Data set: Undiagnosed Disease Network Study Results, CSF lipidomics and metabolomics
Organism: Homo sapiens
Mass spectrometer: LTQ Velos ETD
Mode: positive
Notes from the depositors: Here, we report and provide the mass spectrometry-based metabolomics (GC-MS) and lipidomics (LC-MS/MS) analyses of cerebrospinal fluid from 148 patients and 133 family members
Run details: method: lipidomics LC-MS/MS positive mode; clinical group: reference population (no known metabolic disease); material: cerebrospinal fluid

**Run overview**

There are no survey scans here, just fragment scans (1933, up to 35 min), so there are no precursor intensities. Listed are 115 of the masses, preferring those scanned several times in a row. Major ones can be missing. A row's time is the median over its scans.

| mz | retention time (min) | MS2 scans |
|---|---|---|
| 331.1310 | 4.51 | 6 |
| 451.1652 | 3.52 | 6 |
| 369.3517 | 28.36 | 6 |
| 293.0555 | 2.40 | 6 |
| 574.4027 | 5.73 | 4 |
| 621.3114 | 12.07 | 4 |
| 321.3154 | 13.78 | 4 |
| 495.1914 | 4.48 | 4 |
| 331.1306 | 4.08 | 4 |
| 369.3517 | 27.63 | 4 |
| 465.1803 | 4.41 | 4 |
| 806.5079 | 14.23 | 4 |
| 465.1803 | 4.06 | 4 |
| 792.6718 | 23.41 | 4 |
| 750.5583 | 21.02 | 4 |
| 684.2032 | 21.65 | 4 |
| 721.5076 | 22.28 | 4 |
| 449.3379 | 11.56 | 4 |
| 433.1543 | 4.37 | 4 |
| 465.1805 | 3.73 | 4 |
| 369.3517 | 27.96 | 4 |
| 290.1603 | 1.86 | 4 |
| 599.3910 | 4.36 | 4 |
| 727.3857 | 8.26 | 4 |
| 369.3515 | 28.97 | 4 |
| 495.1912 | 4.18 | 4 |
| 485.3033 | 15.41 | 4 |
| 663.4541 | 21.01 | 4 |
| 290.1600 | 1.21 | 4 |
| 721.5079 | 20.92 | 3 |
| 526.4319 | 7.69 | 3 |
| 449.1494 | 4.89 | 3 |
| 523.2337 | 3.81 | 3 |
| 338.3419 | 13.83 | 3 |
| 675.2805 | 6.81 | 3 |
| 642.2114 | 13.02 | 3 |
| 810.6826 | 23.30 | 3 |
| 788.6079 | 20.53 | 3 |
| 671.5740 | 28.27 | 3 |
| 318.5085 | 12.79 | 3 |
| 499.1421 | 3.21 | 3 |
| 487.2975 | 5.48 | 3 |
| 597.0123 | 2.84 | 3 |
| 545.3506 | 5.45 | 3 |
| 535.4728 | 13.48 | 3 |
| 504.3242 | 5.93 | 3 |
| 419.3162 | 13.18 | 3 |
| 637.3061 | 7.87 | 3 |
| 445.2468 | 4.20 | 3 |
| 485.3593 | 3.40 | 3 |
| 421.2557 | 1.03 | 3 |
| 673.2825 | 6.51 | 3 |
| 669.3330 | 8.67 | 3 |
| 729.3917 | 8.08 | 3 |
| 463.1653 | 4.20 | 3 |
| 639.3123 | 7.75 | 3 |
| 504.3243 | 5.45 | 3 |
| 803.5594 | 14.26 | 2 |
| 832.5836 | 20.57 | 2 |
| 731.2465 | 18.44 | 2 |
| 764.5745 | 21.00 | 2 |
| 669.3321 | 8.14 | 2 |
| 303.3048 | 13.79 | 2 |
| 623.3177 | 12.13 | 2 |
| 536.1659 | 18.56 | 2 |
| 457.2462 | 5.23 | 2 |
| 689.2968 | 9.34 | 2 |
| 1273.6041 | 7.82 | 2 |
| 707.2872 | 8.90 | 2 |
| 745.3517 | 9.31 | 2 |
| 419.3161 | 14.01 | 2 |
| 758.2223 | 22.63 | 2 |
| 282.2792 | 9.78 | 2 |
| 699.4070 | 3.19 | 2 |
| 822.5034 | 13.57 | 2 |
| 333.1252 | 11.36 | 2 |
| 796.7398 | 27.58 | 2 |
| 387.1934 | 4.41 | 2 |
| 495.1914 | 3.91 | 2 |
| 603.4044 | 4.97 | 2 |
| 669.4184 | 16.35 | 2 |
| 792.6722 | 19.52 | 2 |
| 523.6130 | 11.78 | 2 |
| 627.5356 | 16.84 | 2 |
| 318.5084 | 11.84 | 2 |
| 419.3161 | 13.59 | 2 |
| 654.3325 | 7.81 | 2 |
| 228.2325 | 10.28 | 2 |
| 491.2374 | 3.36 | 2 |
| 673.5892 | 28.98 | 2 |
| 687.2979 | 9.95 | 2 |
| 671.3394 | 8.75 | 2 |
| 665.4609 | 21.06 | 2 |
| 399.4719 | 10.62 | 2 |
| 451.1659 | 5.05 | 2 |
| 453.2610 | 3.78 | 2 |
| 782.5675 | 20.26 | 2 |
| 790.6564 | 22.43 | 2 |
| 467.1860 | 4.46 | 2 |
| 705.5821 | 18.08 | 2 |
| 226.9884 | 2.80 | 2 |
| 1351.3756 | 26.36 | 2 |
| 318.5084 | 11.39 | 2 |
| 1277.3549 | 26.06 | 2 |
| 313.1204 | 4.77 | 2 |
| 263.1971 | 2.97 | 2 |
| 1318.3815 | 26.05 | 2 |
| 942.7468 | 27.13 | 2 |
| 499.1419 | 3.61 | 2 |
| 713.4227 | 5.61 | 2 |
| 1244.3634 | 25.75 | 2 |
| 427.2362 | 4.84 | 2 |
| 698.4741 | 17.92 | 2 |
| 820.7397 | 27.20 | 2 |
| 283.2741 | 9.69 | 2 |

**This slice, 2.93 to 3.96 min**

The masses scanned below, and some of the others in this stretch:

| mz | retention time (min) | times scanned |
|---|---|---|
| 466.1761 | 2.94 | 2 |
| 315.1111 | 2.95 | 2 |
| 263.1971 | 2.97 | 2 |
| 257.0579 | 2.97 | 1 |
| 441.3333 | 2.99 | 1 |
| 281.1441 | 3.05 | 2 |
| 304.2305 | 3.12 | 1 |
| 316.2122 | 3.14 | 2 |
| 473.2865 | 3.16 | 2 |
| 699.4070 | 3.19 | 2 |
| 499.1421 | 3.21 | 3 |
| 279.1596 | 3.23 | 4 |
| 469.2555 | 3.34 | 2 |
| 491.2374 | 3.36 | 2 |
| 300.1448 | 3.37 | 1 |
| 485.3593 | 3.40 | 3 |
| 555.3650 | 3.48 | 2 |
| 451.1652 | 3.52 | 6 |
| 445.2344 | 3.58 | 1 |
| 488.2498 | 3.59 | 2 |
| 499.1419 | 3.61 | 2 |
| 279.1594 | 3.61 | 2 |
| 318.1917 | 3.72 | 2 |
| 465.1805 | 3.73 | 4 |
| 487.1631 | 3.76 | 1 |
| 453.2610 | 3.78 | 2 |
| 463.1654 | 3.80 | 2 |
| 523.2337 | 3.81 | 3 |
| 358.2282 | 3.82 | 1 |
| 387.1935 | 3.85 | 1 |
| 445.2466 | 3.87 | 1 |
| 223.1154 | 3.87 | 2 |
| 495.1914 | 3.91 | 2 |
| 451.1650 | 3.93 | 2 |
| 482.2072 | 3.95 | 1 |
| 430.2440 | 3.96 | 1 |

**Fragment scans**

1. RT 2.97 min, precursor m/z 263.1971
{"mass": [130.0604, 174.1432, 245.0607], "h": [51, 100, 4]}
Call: Ion formula C12H27N2O4+; adduct and structure open. This scan alone may not settle the call. Much of the strong signal is not assigned to this ion.

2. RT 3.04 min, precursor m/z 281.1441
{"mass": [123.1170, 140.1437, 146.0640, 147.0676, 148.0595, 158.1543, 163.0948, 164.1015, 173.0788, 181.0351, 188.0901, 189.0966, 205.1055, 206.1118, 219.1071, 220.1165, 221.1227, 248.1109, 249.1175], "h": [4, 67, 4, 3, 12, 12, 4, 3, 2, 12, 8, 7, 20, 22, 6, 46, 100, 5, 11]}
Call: Mass differences fit CH4O to 249.1175, C2H4O2 to 221.1227, C2H5NO2 to 206.1118. Fragments with one fitting formula: 140.1437 C9H18N+.

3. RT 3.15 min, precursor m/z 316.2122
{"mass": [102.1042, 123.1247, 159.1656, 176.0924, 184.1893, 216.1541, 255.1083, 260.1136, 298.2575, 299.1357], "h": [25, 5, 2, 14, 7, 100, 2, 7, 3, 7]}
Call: Ion formula C16H30NO5+; adduct and structure open. This scan alone may not settle the call.

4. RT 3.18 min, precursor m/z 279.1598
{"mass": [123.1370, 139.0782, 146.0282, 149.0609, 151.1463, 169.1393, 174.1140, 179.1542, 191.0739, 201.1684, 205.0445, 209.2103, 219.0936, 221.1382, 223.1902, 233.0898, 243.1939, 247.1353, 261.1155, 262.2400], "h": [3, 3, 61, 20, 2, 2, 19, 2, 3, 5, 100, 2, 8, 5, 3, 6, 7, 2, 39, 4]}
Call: Ion formula C16H23O4+; adduct and structure open. This scan alone may not settle the call. Much of the strong signal is not assigned to this ion.

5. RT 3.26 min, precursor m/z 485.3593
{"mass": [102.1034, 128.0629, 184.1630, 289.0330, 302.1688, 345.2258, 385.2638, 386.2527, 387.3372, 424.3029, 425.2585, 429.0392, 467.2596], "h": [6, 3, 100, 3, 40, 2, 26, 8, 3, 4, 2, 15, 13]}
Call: Ion formula C26H49N2O6+; adduct and structure open. This scan alone may not settle the call. Much of the strong signal is not assigned to this ion.

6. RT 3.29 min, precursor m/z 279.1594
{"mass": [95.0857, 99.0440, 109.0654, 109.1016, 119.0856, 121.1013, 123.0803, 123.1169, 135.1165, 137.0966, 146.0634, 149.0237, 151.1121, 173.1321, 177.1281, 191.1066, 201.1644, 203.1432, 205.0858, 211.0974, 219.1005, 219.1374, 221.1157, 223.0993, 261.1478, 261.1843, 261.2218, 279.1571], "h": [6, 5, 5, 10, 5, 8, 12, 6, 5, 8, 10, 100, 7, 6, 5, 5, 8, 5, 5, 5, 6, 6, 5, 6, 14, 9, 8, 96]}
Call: Ion C16H23O4+, likely [M+H]+ of C16H22O4; structure open. Likely class: Benzene and substituted derivatives.
Peak assignments:
- 279.1571: precursor
- 261.1478: C16H21O3+ (H2O lost)
- 219.1374: C14H19O2+ (C2H4O2 lost)
- 211.0974: C11H15O4+ (C5H8 lost)
- 205.0858: C12H13O3+ (C4H10O lost)
- 203.1432: C14H19O+ (C2H4O3 lost)
- 201.1644: C15H21+ (CH2O4 lost)
- 191.1066: C12H15O2+ (C4H8O2 lost)
- 177.1281: C12H17O+
- 173.1321: C13H17+
- 151.1121: C10H15O+
- 149.0237: C8H5O3+
- 137.0966: C9H13O+
- 135.1165: C10H15+
- 123.1169: C9H15+
- 123.0803: C8H11O+
- 121.1013: C9H13+
- 119.0856: C9H11+
- 109.1016: C8H13+
- 109.0654: C7H9O+
- 99.0440: C5H7O2+
- 95.0857: C7H11+
Candidates for C16H22O4 [M+H]+, with the chance of each:
- Dibutyl phthalate, CCCCOC(=O)c1ccccc1C(=O)OCCCC: 0.16
- other: 0.84

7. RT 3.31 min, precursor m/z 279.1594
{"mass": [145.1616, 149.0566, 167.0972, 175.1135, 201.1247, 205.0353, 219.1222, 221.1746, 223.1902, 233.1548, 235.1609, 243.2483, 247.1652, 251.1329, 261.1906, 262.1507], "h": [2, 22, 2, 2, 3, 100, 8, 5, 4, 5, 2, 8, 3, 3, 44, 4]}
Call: Ion formula C16H23O4+; adduct and structure open. This scan alone may not settle the call. Much of the strong signal is not assigned to this ion.

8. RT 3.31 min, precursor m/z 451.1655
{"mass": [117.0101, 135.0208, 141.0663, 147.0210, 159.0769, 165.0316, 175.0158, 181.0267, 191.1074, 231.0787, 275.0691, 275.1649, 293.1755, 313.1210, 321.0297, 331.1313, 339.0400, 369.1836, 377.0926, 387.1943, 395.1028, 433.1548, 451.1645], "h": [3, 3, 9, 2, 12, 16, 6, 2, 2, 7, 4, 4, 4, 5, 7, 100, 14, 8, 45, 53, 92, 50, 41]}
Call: Mass differences fit H2O to 433.1548, C4H8 to 395.1028. Fragments with one fitting formula: 159.0769 C6H11N2O3+, 141.0663 C6H9N2O2+.

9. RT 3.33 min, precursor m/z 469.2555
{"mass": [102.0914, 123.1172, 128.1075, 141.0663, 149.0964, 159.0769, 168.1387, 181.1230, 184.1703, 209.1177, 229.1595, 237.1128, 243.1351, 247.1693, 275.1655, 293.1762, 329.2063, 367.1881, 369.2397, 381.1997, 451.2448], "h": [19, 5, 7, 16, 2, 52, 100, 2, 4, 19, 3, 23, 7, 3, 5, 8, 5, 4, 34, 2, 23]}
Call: Formula only (level 4): C23H36N2O8, [M+H]+.
Peak assignments:
- 451.2448: C23H35N2O7+ (H2O lost)
- 369.2397: C19H33N2O5+
- 367.1881: C18H27N2O6+
- 329.2063: C16H29N2O5+
- 293.1762: C17H25O4+
- 275.1655: C17H23O3+
- 243.1351: C11H19N2O4+
- 237.1128: C13H17O4+
- 209.1177: C12H17O3+
- 184.1703: C11H22NO+
- 168.1387: C10H18NO+
- 159.0769: C6H11N2O3+
- 141.0663: C6H9N2O2+
- 128.1075: C7H14NO+
- 123.1172: C9H15+
- 102.0914: C5H12NO+

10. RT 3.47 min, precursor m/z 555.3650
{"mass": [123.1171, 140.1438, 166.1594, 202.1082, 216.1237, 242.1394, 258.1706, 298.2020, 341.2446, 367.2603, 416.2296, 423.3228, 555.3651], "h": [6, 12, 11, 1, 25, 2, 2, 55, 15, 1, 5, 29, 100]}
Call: Ion C29H51N2O8+, likely [M+H]+ of C29H50N2O8; structure open.
Peak assignments:
- 555.3651: precursor
- 423.3228: C24H43N2O4+
- 416.2296: C20H34NO8+
- 341.2446: C18H33N2O4+
- 298.2020: C16H28NO4+
- 216.1237: C10H18NO4+
- 166.1594: C11H20N+
- 140.1438: C9H18N+
- 123.1171: C9H15+

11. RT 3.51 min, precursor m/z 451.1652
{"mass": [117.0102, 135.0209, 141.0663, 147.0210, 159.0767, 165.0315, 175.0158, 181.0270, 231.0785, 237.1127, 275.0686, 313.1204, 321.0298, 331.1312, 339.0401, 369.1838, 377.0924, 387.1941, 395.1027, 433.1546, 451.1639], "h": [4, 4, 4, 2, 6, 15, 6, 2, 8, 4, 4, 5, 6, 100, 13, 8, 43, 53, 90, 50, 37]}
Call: Mass differences fit H2O to 433.1546, C4H8 to 395.1027. Fragments with one fitting formula: 159.0767 C6H11N2O3+.

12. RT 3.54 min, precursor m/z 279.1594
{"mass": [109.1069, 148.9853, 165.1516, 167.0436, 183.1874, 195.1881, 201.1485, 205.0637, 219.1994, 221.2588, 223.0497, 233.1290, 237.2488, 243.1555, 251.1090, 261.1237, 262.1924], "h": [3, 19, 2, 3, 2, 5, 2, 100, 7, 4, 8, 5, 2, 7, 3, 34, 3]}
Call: Best ion formula, uncertain: C16H23O4+. This scan alone may not settle the call. Much of the strong signal is not assigned to this ion.

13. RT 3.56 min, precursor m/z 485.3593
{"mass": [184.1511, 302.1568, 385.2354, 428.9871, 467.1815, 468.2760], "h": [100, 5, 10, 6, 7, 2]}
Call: Ion formula C26H49N2O6+; adduct and structure open. This scan alone may not settle the call. Much of the strong signal is not assigned to this ion.

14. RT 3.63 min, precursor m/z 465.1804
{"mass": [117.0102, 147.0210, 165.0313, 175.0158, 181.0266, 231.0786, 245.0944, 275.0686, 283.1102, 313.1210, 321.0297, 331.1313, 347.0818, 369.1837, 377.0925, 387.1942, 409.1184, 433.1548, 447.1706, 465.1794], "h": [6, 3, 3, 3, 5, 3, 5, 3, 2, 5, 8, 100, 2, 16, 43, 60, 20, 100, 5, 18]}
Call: Candidate ion formulas, none certain: C20H35O8P2+, score 0.62. The first would be C20H34O8P2 as [M+H]+. Under C20H35O8P2+: assigned product ions: 447.1706 C20H33O7P2+, 433.1548 C19H31O7P2+, 409.1184 C16H27O8P2+, 377.0925 C15H23O7P2+, 369.1837 C19H30O5P+, 321.0297 C11H15O7P2+, 313.1210 C15H22O5P+, 245.0944 C11H18O4P+, 181.0266 C5H10O5P+. Mass differences fit CH4O to 433.1548, C4H8 to 409.1184.

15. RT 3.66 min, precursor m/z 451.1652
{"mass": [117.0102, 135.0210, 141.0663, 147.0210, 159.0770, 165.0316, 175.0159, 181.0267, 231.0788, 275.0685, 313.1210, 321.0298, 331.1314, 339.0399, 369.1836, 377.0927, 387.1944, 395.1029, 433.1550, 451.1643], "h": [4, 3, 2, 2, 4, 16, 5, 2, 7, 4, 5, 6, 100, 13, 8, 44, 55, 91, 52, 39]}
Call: Candidate ion formulas, none certain: C25H29ClNaO4+, score 0.09. Mass differences fit H2O to 433.1550, C4H8 to 395.1029.

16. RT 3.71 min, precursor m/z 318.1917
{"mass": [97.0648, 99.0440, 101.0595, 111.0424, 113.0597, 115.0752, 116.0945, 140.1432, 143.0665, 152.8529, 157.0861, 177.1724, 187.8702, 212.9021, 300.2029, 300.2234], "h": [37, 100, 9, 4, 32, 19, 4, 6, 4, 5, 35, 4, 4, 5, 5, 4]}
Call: Ion C15H28NO6+, likely [M+NH4]+ of C15H24O6; structure open.
Peak assignments:
- 157.0861: C8H13O3+
- 115.0752: C6H11O2+
- 113.0597: C6H9O2+
- 101.0595: C5H9O2+
- 99.0440: C5H7O2+
- 97.0648: C6H9O+

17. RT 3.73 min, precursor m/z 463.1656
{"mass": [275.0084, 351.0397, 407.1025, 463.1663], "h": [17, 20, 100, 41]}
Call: Candidate ion formulas, none certain: C29H23N2O4+, score 0.57. The first would be C29H22N2O4 as [M+H]+. Mass differences fit C4H8 to 407.1025.

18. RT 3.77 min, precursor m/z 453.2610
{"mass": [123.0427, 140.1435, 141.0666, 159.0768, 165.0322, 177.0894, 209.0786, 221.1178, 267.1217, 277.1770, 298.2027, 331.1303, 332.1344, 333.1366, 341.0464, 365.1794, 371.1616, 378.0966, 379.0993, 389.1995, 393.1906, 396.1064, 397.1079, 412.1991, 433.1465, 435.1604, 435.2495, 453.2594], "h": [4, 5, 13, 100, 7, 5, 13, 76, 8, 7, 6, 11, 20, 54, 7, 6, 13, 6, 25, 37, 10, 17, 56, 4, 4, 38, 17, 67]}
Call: Mass differences fit H2O to 435.2495. Fragments with one fitting formula: 159.0768 C6H11N2O3+, 140.1435 C9H18N+.

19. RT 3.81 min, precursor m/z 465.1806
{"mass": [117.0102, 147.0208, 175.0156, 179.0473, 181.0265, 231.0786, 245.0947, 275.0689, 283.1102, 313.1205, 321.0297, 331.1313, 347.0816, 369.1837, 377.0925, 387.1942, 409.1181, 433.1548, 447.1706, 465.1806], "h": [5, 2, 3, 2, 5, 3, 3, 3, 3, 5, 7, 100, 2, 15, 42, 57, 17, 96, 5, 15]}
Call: Candidate ion formulas, none certain: C20H35O8P2+, score 0.60. The first would be C20H34O8P2 as [M+H]+. Under C20H35O8P2+: fragments: 447.1706 C20H33O7P2+, 433.1548 C19H31O7P2+, 409.1181 C16H27O8P2+, 377.0925 C15H23O7P2+, 369.1837 C19H30O5P+, 321.0297 C11H15O7P2+, 313.1205 C15H22O5P+, 181.0265 C5H10O5P+. Mass differences fit CH4O to 433.1548, C4H8 to 409.1181.

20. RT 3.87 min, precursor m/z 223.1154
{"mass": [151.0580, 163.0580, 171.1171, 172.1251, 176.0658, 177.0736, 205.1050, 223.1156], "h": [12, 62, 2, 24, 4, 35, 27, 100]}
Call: Ion formula C13H19OS+; adduct and structure open. Likely class: Thiophenols.
Peak assignments:
- 223.1156: precursor
- 205.1050: C13H17S+ (H2O lost)
- 177.0736: C11H13S+ (C2H6O lost)
- 172.1251: C13H16+•
- 163.0580: C10H11S+ (C3H8O lost)
- 151.0580: C9H11S+ (C4H8O lost)

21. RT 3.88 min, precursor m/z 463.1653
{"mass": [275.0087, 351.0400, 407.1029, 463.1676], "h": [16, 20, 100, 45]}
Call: Candidate ion formulas, none certain: C29H23N2O4+, score 0.32. Mass differences fit C4H8 to 407.1029.

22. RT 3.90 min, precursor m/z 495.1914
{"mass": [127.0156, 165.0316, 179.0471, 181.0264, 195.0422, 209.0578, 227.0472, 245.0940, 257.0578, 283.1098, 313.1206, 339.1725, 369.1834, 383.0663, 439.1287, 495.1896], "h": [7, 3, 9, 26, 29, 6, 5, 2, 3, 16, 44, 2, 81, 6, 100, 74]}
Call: Candidate ion formulas, none certain: C21H37O9P2+, score 0.78. The first would be C21H36O9P2 as [M+H]+. Under C21H37O9P2+: assigned product ions: 439.1287 C17H29O9P2+, 383.0663 C13H21O9P2+, 369.1834 C19H30O5P+, 313.1206 C15H22O5P+, 283.1098 C14H20O4P+, 227.0472 C10H12O4P+, 209.0578 C7H14O5P+, 195.0422 C6H12O5P+, 181.0264 C5H10O5P+, 179.0471 C6H12O4P+, 127.0156 C2H8O4P+. Mass differences fit C4H8 to 439.1287.

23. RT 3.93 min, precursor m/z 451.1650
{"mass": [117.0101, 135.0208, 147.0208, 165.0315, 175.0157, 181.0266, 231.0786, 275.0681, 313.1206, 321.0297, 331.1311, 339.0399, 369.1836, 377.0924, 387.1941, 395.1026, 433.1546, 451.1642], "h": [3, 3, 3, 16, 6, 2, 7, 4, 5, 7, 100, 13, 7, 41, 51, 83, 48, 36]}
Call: Candidate ion formulas, none certain: C19H33O8P2+, score 0.61. The first would be C19H32O8P2 as [M+H]+. Under C19H33O8P2+: fragments: 433.1546 C19H31O7P2+, 395.1026 C15H25O8P2+, 377.0924 C15H23O7P2+, 369.1836 C19H30O5P+, 339.0399 C11H17O8P2+, 321.0297 C11H15O7P2+, 313.1206 C15H22O5P+, 231.0786 C10H16O4P+, 175.0157 C6H8O4P+, 165.0315 C5H10O4P+. Mass differences fit H2O to 433.1546, C4H8 to 395.1026.

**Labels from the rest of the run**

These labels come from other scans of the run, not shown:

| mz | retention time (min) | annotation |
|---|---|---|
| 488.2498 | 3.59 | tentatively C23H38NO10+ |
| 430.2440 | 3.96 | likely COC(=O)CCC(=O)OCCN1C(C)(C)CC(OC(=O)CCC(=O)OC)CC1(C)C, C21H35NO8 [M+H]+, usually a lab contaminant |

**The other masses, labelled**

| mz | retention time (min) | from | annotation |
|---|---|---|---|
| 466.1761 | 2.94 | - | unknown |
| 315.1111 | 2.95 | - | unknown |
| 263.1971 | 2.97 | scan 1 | probably C12H27N2O4+ (the spectrum may be mixed) |
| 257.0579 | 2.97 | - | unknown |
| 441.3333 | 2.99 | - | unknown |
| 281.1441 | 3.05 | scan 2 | unknown |
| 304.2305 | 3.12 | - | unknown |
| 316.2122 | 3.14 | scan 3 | probably C16H30NO5+ |
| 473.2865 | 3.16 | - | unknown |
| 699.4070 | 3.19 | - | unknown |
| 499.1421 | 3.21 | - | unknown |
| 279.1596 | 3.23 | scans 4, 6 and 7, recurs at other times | probably C16H22O4 [M+H]+ (perhaps background, or a peak's tail) |
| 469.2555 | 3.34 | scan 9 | probably C23H36N2O8 [M+H]+ |
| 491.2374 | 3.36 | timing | probably [M+Na]+ of the molecule that gives 469.2555 (C23H36N2O8) |
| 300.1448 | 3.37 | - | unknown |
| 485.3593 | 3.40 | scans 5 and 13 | probably C26H49N2O6+ (the spectrum may be mixed) |
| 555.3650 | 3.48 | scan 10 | probably C29H50N2O8 [M+H]+ |
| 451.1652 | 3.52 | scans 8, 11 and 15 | unknown |
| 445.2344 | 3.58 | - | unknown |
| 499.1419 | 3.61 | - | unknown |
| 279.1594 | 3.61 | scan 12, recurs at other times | tentatively C16H23O4+ (the spectrum may be mixed) (perhaps background, or a peak's tail) |
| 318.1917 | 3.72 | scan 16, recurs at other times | probably C15H24O6 [M+NH4]+ (perhaps background, or a peak's tail) |
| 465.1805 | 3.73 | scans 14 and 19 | unknown |
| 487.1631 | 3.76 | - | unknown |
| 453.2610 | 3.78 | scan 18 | unknown |
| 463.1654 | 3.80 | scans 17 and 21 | unknown |
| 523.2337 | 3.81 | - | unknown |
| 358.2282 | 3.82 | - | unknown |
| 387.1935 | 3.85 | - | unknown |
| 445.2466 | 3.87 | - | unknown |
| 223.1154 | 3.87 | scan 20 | C13H19OS+ |
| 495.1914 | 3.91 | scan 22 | unknown |
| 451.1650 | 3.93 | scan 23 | unknown |
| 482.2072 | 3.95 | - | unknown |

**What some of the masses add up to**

- At 3.34 min, 2 masses probably come from one molecule, C23H36N2O8: 469.2555 [M+H]+ and 491.2374 [M+Na]+.